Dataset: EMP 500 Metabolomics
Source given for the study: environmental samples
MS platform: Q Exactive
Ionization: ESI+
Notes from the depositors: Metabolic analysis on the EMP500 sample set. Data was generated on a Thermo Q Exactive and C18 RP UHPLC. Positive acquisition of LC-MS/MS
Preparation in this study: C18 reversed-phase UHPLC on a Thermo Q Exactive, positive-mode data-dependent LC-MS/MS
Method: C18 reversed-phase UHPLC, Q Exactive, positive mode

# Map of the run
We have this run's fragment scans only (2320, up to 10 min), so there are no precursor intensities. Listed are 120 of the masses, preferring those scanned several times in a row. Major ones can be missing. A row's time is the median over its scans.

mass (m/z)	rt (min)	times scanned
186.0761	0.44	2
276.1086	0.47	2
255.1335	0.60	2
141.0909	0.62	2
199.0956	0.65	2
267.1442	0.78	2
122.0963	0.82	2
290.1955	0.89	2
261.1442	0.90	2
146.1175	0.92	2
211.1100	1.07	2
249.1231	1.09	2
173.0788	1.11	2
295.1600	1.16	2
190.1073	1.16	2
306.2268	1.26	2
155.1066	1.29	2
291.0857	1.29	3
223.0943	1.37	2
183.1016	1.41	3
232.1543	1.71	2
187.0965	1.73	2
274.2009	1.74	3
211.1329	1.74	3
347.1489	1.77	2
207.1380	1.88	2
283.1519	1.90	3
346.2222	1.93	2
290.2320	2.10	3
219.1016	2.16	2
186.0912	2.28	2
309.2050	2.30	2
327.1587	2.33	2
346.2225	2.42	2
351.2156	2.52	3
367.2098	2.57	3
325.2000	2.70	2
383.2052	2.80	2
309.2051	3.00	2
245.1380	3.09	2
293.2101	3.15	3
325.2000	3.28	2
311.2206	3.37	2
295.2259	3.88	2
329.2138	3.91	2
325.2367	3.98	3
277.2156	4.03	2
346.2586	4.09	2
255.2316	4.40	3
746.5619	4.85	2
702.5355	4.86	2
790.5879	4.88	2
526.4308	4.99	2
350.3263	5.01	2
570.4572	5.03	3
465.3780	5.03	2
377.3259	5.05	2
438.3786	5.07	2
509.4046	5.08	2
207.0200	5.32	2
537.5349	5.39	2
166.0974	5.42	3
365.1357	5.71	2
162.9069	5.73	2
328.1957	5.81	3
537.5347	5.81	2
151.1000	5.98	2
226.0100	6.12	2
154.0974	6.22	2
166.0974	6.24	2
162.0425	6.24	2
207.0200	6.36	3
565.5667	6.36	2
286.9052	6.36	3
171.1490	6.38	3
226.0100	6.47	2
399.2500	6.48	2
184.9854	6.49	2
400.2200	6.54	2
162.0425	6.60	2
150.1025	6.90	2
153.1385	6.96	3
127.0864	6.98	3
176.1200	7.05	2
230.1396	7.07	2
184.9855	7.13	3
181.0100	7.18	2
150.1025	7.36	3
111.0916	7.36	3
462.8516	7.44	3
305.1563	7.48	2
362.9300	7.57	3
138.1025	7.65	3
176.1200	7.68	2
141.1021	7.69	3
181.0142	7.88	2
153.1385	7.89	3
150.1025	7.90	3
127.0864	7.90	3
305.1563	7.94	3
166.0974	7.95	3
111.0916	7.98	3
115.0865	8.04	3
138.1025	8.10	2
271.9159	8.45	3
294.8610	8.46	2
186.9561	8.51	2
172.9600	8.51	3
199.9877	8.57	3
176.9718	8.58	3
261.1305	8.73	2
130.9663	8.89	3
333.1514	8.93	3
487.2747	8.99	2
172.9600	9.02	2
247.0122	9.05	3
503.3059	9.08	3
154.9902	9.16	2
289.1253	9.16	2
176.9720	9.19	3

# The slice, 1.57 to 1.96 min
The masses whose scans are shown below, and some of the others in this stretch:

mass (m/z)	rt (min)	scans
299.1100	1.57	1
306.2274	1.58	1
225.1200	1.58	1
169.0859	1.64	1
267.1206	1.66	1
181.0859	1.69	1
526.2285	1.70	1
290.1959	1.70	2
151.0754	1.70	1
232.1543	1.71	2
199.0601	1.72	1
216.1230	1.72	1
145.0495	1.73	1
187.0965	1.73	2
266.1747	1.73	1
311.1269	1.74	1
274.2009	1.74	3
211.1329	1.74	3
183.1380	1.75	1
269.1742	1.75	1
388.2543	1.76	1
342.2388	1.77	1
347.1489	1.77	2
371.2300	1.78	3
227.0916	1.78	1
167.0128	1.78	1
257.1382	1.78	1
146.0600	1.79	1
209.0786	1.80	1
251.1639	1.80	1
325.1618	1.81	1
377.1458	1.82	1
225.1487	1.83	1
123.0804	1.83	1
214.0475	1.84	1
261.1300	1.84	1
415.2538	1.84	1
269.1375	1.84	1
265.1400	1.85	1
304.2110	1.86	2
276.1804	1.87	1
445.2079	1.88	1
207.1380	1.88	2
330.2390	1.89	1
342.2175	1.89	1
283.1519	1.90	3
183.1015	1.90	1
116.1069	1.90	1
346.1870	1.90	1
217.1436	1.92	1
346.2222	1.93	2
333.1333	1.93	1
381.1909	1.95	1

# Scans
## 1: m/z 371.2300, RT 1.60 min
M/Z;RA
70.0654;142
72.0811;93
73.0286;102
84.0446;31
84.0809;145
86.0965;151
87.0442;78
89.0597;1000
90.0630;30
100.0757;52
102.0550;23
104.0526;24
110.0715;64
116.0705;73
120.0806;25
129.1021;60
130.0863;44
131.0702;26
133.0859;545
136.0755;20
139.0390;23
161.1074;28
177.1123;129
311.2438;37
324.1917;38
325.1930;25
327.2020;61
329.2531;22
By mass alone: 116.0705 C5H10NO2+, 89.0597 C4H9O2+, 87.0442 C4H7O2+, 86.0965 C5H12N+, 84.0809 C5H10N+, 73.0286 C3H5O2+, 72.0811 C4H10N+, 70.0654 C4H8N+.

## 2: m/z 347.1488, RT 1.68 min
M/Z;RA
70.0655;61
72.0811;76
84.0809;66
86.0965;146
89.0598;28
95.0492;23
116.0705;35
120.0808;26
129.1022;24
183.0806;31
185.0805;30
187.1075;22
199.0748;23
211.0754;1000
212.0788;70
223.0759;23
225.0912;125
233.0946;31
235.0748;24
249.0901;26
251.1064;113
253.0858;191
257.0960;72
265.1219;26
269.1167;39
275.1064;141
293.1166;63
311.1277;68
By mass alone: 86.0965 C5H12N+, 84.0809 C5H10N+, 72.0811 C4H10N+, 70.0655 C4H8N+.

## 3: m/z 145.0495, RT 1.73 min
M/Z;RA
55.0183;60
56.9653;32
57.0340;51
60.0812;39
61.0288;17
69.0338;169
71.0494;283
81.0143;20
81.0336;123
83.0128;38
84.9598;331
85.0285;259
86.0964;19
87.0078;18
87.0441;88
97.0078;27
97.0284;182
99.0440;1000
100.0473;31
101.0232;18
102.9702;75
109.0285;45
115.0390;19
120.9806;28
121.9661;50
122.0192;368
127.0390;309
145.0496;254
Tentative composition C6H9O4+. Estimated probability 0.88.
Assigned peaks: 145.0496 C6H9O4+ precursor | 127.0390 C6H7O3+ loss of H2O | 109.0285 C6H5O2+ loss of 2 H2O | 99.0440 C5H7O2+ loss of CH2O2 | 97.0284 C5H5O2+ loss of CH4O2 | 87.0441 C4H7O2+ loss of C2H2O2 | 85.0285 C4H5O2+ loss of C2H4O2 | 81.0336 C5H5O+ loss of CH2O2 + H2O | 71.0494 C4H7O+ loss of C2H2O3 | 69.0338 C4H5O+ loss of C2H4O3 | 57.0340 C3H5O+ loss of C3H4O3 | 55.0183 C3H3O+ loss of C3H6O3

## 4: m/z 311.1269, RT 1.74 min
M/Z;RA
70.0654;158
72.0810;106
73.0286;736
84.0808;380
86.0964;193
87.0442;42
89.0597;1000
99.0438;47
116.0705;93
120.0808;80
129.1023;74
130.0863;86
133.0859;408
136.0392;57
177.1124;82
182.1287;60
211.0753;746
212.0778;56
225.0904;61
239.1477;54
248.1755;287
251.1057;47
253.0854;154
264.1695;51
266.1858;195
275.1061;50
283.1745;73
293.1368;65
By mass alone: 120.0808 C8H10N+, 116.0705 C5H10NO2+, 89.0597 C4H9O2+, 86.0964 C5H12N+, 84.0808 C5H10N+, 73.0286 C3H5O2+, 72.0810 C4H10N+, 70.0654 C4H8N+. Candidate ion formulas, none certain: C11H23N2O6S+, score 0.15.

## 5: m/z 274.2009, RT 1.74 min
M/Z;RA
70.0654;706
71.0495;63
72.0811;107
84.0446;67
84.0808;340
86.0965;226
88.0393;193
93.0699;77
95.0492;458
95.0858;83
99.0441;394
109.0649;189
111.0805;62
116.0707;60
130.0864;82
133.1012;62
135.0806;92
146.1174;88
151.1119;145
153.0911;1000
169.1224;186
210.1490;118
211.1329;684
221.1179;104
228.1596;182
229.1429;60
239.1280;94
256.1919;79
Tentative composition C14H28NO4+. Estimated probability 0.63.
Assigned peaks: 256.1919 C14H26NO3+ loss of H2O | 229.1429 C12H21O4+ loss of C2H7N | 228.1596 C12H22NO3+ loss of C2H6O | 211.1329 C12H19O3+ | 210.1490 C12H20NO2+ | 169.1224 C10H17O2+ | 146.1174 C7H16NO2+ | 135.0806 C9H11O+ | 133.1012 C10H13+ | 130.0864 C6H12NO2+ | 116.0707 C5H10NO2+ | 111.0805 C7H11O+ | 109.0649 C7H9O+ | 99.0441 C5H7O2+ | 95.0858 C7H11+ | 95.0492 C6H7O+ | 93.0699 C7H9+ | 88.0393 C3H6NO2+ | 86.0965 C5H12N+ | 84.0808 C5H10N+ | 84.0446 C4H6NO+ | 72.0811 C4H10N+ | 71.0495 C4H7O+ | 70.0654 C4H8N+

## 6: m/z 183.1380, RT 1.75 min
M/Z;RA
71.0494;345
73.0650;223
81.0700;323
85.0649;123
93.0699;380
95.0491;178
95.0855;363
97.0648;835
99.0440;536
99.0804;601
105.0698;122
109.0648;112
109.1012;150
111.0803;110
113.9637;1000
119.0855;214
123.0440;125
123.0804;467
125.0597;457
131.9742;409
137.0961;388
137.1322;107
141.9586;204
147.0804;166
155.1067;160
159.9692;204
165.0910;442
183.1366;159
Likely formula C11H18O2 ([M+H]+, ion C11H19O2+). A better scan would help confirm this. Estimated probability 0.70.
Assigned peaks: 183.1366 C11H19O2+ precursor | 155.1067 C9H15O2+ loss of C2H4 | 137.1322 C10H17+ loss of CH2O2 | 137.0961 C9H13O+ loss of C2H6O | 125.0597 C7H9O2+ loss of C4H10 | 123.0804 C8H11O+ loss of C3H8O | 119.0855 C9H11+ | 111.0803 C7H11O+ loss of C4H8O | 109.1012 C8H13+ loss of C3H6O2 | 109.0648 C7H9O+ loss of C4H10O | 105.0698 C8H9+ | 99.0804 C6H11O+ loss of C5H8O | 99.0440 C5H7O2+ loss of C6H12 | 97.0648 C6H9O+ loss of C5H10O | 95.0855 C7H11+ loss of C4H8O2 | 95.0491 C6H7O+ loss of C5H12O | 93.0699 C7H9+ loss of C4H10O2 | 85.0649 C5H9O+ loss of C6H10O | 81.0700 C6H9+ | 73.0650 C4H9O+ | 71.0494 C4H7O+

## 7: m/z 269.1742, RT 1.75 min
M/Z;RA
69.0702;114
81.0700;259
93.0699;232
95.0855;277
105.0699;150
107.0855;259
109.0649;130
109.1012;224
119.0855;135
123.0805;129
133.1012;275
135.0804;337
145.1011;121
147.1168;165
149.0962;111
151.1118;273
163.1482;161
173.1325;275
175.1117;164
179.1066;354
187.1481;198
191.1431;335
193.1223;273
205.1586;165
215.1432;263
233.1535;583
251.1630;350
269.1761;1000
Mass differences fit H2O to 251.1630, 2 H2O to 233.1535, 3 H2O to 215.1432, CH2O2 + H2O to 205.1586. By mass alone: 163.1482 C12H19+, 147.1168 C11H15+, 133.1012 C10H13+, 119.0855 C9H11+, 109.1012 C8H13+, 107.0855 C8H11+, 105.0699 C8H9+, 95.0855 C7H11+, 93.0699 C7H9+, 81.0700 C6H9+, 69.0702 C5H9+.

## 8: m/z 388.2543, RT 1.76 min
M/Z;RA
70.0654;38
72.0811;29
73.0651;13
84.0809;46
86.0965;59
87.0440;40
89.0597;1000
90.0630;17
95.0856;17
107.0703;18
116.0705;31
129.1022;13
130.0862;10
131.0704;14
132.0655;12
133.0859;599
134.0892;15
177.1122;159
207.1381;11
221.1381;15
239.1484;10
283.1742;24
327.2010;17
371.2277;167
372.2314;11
Likely Octaethylene glycol, OCCOCCOCCOCCOCCOCCOCCOCCO (C16H34O9, [M+NH4]+). Estimated probability 0.90. Class: Organooxygen compounds.
Candidates for C16H34O9 [M+NH4]+, with the chance of each: Octaethylene glycol, OCCOCCOCCOCCOCCOCCOCCOCCO (90%) | other (10%)
Assigned peaks: 371.2277 C16H35O9+ loss of NH3 | 177.1122 C8H17O4+ | 133.0859 C6H13O3+ | 89.0597 C4H9O2+ | 87.0440 C4H7O2+

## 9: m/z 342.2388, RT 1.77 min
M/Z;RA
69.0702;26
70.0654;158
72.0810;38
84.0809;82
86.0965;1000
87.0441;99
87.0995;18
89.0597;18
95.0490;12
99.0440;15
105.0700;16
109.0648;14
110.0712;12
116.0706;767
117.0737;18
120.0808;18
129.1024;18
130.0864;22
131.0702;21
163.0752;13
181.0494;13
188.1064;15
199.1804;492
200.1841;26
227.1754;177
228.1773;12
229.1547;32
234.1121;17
[M+H]+ of C17H31N3O4; a weak lead is Ile-Ile-Pro, CCC(C)C(N)C(=O)NC(C(=O)N1CCCC1C(=O)O)C(C)CC or something close to it. Estimated probability 0.52. Class: Carboxylic acids and derivatives.
Candidates for C17H31N3O4 [M+H]+, with the chance of each: Ile-Ile-Pro, CCC(C)C(N)C(=O)NC(C(=O)N1CCCC1C(=O)O)C(C)CC (25%) | Ile-Leu-Pro, CCC(C)C(N)C(=O)NC(CC(C)C)C(=O)N1CCCC1C(=O)O (8%) | Leu-Ile-Pro, CCC(C)C(NC(=O)C(N)CC(C)C)C(=O)N1CCCC1C(=O)O (5%) | Leu-Leu-Pro, CC(C)CC(N)C(=O)NC(CC(C)C)C(=O)N1CCCC1C(=O)O (5%) | other (57%)
Assigned peaks: 227.1754 C12H23N2O2+ | 199.1804 C11H23N2O+ | 116.0706 C5H10NO2+ | 87.0441 C4H7O2+ | 86.0965 C5H12N+ | 84.0809 C5H10N+ | 70.0654 C4H8N+

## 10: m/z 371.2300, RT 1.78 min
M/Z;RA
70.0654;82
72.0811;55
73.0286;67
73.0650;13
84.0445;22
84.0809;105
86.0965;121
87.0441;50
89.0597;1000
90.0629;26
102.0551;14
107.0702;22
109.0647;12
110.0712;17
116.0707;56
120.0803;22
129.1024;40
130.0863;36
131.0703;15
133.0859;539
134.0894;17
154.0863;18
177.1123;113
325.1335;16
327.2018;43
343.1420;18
By mass alone: 116.0707 C5H10NO2+, 89.0597 C4H9O2+, 87.0441 C4H7O2+, 86.0965 C5H12N+, 84.0809 C5H10N+, 73.0286 C3H5O2+, 72.0811 C4H10N+, 70.0654 C4H8N+.

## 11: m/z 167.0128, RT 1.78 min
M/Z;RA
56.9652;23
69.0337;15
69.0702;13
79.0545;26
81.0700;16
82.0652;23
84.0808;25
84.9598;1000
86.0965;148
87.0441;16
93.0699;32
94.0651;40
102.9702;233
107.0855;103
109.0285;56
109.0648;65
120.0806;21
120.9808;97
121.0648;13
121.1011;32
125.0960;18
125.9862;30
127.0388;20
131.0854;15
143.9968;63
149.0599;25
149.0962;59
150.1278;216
Reads as calcium adduct ion (CaC5H7N2O2+). A better scan would help confirm this. Estimated probability 0.86.

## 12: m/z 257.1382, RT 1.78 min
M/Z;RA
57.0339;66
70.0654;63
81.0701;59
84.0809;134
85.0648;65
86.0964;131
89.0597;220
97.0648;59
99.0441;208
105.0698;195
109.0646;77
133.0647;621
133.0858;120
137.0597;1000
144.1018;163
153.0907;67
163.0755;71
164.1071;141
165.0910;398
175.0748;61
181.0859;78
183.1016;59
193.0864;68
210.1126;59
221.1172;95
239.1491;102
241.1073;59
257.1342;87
By mass alone: 164.1071 C10H14NO+, 105.0698 C8H9+, 89.0597 C4H9O2+, 86.0964 C5H12N+, 84.0809 C5H10N+, 81.0701 C6H9+, 70.0654 C4H8N+, 57.0339 C3H5O+.

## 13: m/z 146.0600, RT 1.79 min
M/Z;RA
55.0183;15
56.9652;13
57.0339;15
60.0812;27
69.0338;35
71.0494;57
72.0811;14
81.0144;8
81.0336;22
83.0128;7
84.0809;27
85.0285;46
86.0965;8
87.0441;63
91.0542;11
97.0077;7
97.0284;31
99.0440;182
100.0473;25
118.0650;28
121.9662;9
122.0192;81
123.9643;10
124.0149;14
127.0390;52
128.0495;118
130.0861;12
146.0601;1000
The ion is C9H8NO+.

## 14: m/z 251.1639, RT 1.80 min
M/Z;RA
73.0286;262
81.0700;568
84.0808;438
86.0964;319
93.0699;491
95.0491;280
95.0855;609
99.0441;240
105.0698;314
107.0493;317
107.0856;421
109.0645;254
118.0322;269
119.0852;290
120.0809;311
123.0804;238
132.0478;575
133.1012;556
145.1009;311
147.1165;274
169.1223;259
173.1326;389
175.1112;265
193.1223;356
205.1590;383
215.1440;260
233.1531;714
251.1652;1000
Mass differences fit H2O to 233.1531, 2 H2O to 215.1440, CH2O2 to 205.1590. By mass alone: 173.1326 C13H17+, 147.1165 C11H15+, 145.1009 C11H13+, 133.1012 C10H13+, 119.0852 C9H11+, 107.0856 C8H11+, 107.0493 C7H7O+, 105.0698 C8H9+, 95.0855 C7H11+, 93.0699 C7H9+, 86.0964 C5H12N+, 84.0808 C5H10N+, 81.0700 C6H9+, 73.0286 C3H5O2+.

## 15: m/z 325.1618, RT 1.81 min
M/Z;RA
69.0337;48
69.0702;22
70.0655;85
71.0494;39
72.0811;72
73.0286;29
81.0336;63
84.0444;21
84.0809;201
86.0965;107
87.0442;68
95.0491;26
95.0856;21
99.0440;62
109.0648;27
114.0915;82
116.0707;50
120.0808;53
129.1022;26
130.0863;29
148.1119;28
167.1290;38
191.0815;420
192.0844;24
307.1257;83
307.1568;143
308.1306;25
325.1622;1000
By mass alone: 148.1119 C10H14N+, 120.0808 C8H10N+, 116.0707 C5H10NO2+, 114.0915 C6H12NO+, 95.0856 C7H11+, 87.0442 C4H7O2+, 86.0965 C5H12N+, 84.0809 C5H10N+, 84.0444 C4H6NO+, 81.0336 C5H5O+, 73.0286 C3H5O2+, 72.0811 C4H10N+, 71.0494 C4H7O+, 70.0655 C4H8N+, 69.0702 C5H9+, 69.0337 C4H5O+.

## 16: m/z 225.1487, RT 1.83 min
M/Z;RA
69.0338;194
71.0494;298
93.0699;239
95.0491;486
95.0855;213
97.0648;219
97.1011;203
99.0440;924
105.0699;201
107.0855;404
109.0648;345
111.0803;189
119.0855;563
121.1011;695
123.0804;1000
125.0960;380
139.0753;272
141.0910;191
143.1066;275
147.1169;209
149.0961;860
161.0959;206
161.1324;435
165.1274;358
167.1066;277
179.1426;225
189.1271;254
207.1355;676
Mass differences fit 2 H2O to 189.1271, CH2O2 to 179.1426, C2H4O2 to 165.1274, CH2O2 + H2O to 161.1324. By mass alone: 161.1324 C12H17+, 147.1169 C11H15+, 121.1011 C9H13+, 119.0855 C9H11+, 107.0855 C8H11+, 105.0699 C8H9+, 97.1011 C7H13+, 95.0855 C7H11+, 93.0699 C7H9+, 71.0494 C4H7O+, 69.0338 C4H5O+.

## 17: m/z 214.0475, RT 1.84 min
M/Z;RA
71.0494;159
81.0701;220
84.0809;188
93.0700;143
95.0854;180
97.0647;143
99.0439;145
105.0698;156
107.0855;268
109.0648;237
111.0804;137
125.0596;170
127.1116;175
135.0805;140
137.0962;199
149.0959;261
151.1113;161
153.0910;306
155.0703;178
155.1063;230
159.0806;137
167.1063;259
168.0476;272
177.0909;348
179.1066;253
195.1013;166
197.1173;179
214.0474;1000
Tentative composition C10H9NNaO3+. This ion alone may not settle the call. Much of the strong signal is not assigned to this ion.

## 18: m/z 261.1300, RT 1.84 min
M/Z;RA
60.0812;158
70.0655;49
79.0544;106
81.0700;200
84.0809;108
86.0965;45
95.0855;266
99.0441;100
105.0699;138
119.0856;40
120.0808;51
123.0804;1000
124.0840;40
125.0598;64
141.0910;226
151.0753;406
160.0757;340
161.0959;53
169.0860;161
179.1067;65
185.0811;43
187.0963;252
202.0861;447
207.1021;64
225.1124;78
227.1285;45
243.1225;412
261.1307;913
By mass alone: 105.0699 C8H9+, 95.0855 C7H11+, 81.0700 C6H9+, 79.0544 C6H7+, 60.0812 C3H10N+.

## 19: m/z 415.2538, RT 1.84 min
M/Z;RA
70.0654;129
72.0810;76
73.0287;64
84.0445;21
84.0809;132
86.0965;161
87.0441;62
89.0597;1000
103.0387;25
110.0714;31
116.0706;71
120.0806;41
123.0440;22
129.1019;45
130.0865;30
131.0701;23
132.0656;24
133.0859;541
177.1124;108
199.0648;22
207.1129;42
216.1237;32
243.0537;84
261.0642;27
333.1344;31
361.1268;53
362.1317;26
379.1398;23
By mass alone: 116.0706 C5H10NO2+, 89.0597 C4H9O2+, 87.0441 C4H7O2+, 86.0965 C5H12N+, 84.0809 C5H10N+, 73.0287 C3H5O2+, 72.0810 C4H10N+, 70.0654 C4H8N+.

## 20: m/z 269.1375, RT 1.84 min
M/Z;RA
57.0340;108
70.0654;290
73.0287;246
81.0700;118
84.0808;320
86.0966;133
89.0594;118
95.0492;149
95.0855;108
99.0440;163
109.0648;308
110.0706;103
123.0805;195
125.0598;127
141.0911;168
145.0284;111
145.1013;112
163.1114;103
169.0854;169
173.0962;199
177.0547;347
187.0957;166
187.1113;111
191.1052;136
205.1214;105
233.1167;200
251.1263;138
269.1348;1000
Mass differences fit H2O to 251.1263, 2 H2O to 233.1167, CH2O2 + H2O to 205.1214, C6H10O4 to 123.0805. By mass alone: 145.1013 C11H13+, 95.0855 C7H11+, 89.0594 C4H9O2+, 86.0966 C5H12N+, 84.0808 C5H10N+, 81.0700 C6H9+, 73.0287 C3H5O2+, 70.0654 C4H8N+, 57.0340 C3H5O+.

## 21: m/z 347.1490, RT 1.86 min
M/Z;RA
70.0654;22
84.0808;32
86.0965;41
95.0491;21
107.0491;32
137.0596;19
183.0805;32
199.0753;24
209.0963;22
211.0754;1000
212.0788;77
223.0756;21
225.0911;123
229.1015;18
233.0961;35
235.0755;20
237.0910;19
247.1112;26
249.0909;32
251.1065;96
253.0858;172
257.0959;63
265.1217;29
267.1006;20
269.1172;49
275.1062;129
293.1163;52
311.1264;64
[M+H]+ of C19H22O6; a weak lead is Oc1ccc2cc1-c1cc(ccc1O)CC(O)C(O)CC(O)C(O)C2 or something close to it. Estimated probability 0.51.
Candidates for C19H22O6 [M+H]+, with the chance of each: Oc1ccc2cc1-c1cc(ccc1O)CC(O)C(O)CC(O)C(O)C2 (35%) | Oc1ccc2cc1-c1cc(ccc1O)CC(O)C(O)C(O)CC(O)C2 (11%) | other (54%)
Assigned peaks: 311.1264 C19H19O4+ loss of 2 H2O | 293.1163 C19H17O3+ loss of 3 H2O | 275.1062 C19H15O2+ | 269.1172 C17H17O3+ loss of C2H6O3 | 257.0959 C19H13O+ | 253.0858 C16H13O3+ | 251.1065 C17H15O2+ | 225.0911 C15H13O2+ | 211.0754 C14H11O2+

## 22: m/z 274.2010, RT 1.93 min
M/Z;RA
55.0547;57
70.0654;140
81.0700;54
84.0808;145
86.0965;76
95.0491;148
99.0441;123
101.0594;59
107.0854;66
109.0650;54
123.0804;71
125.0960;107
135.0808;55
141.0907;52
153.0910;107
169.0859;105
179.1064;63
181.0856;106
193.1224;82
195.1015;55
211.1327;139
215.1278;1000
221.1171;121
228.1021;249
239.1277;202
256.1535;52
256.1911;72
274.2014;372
Likely formula C14H28NO4 ([M]+, ion C14H28NO4+). Estimated probability 0.81.
Candidates for C14H28NO4 [M]+, with the chance of each: 2-(8-carboxyoctanoyloxy)ethyl-trimethylazanium, C[N+](C)(C)CCOC(=O)CCCCCCCC(=O)O (in silico) (11%) | other (89%)
Assigned peaks: 274.2014 C14H28NO4+ precursor | 256.1911 C14H26NO3+ loss of H2O | 215.1278 C11H19O4+ loss of C3H9N | 211.1327 C12H19O3+ | 193.1224 C12H17O2+ | 179.1064 C11H15O2+ | 141.0907 C8H13O2+ | 135.0808 C9H11O+ | 125.0960 C8H13O+ | 123.0804 C8H11O+ | 109.0650 C7H9O+ | 107.0854 C8H11+ | 101.0594 C5H9O2+ | 99.0441 C5H7O2+ | 95.0491 C6H7O+ | 86.0965 C5H12N+ | 84.0808 C5H10N+ | 81.0700 C6H9+ | 70.0654 C4H8N+ | 55.0547 C4H7+

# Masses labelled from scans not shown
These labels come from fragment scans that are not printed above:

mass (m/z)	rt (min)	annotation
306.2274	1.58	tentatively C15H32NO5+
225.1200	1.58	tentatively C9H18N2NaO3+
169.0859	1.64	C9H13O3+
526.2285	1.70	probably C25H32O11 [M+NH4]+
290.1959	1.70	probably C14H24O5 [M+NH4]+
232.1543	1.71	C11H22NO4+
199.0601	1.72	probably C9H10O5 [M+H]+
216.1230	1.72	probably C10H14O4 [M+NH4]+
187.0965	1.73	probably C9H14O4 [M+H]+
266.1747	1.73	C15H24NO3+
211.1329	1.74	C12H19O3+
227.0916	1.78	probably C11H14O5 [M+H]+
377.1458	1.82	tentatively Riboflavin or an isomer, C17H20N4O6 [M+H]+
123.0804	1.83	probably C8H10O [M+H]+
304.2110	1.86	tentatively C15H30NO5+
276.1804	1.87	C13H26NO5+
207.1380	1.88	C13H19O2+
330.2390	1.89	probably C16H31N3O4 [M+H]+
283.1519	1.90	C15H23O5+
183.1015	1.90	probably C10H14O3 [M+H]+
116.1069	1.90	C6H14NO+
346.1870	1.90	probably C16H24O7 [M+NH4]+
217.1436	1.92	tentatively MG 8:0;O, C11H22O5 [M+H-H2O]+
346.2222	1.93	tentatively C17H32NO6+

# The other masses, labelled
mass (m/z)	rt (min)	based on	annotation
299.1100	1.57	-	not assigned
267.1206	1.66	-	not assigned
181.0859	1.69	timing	probably [M+H-H2O]+ of the molecule that gives 216.1230 (C10H14O4)
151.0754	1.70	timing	probably [M+H-2H2O]+ of the molecule that gives 187.0965 (C9H14O4)
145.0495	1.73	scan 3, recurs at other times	tentatively C6H9O4+ (perhaps background, or a peak's tail)
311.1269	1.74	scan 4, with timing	probably [M+H-2H2O]+ of the molecule that gives 347.1489 (tentatively Oc1ccc2cc1-c1cc(ccc1O)CC(O)C(O)CC(O)C(O)C2 or an isomer)
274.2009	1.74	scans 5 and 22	probably C14H28NO4 [M]+
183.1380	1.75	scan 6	probably C11H18O2 [M+H]+
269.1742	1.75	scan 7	not assigned
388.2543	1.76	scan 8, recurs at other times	likely Octaethylene glycol, C16H34O9 [M+NH4]+, usually a lab contaminant (perhaps background, or a peak's tail)
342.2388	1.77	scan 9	tentatively Ile-Ile-Pro or an isomer, C17H31N3O4 [M+H]+
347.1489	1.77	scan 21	tentatively Oc1ccc2cc1-c1cc(ccc1O)CC(O)C(O)CC(O)C(O)C2 or an isomer, C19H22O6 [M+H]+
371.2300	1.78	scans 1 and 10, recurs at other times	not assigned (perhaps background, or a peak's tail)
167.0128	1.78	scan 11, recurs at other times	probably a calcium adduct ion (perhaps background, or a peak's tail)
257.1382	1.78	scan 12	not assigned
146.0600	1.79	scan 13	probably C9H8NO+
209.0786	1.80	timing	probably [M+Na]+ of the molecule that gives 187.0965 (C9H14O4)
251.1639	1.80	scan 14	not assigned
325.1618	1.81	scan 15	not assigned
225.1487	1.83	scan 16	not assigned
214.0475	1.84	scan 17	tentatively C10H9NNaO3+ (the spectrum may be mixed)
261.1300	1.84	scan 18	not assigned
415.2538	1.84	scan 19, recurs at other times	not assigned (perhaps background, or a peak's tail)
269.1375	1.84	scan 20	not assigned
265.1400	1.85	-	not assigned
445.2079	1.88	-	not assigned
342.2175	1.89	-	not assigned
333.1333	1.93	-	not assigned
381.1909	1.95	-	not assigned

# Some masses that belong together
- At 1.72 min, 2 masses probably come from one molecule, C10H14O4: 216.1230 [M+NH4]+ and 181.0859 [M+H-H2O]+.
- At 1.73 min, 3 masses probably come from one molecule, C9H14O4: 187.0965 [M+H]+, 209.0786 [M+Na]+ and 151.0754 [M+H-2H2O]+.
- At 1.77 min, 2 masses probably come from one molecule, tentatively Oc1ccc2cc1-c1cc(ccc1O)CC(O)C(O)CC(O)C(O)C2 or an isomer (C19H22O6): 347.1489 [M+H]+ and 311.1269 [M+H-2H2O]+.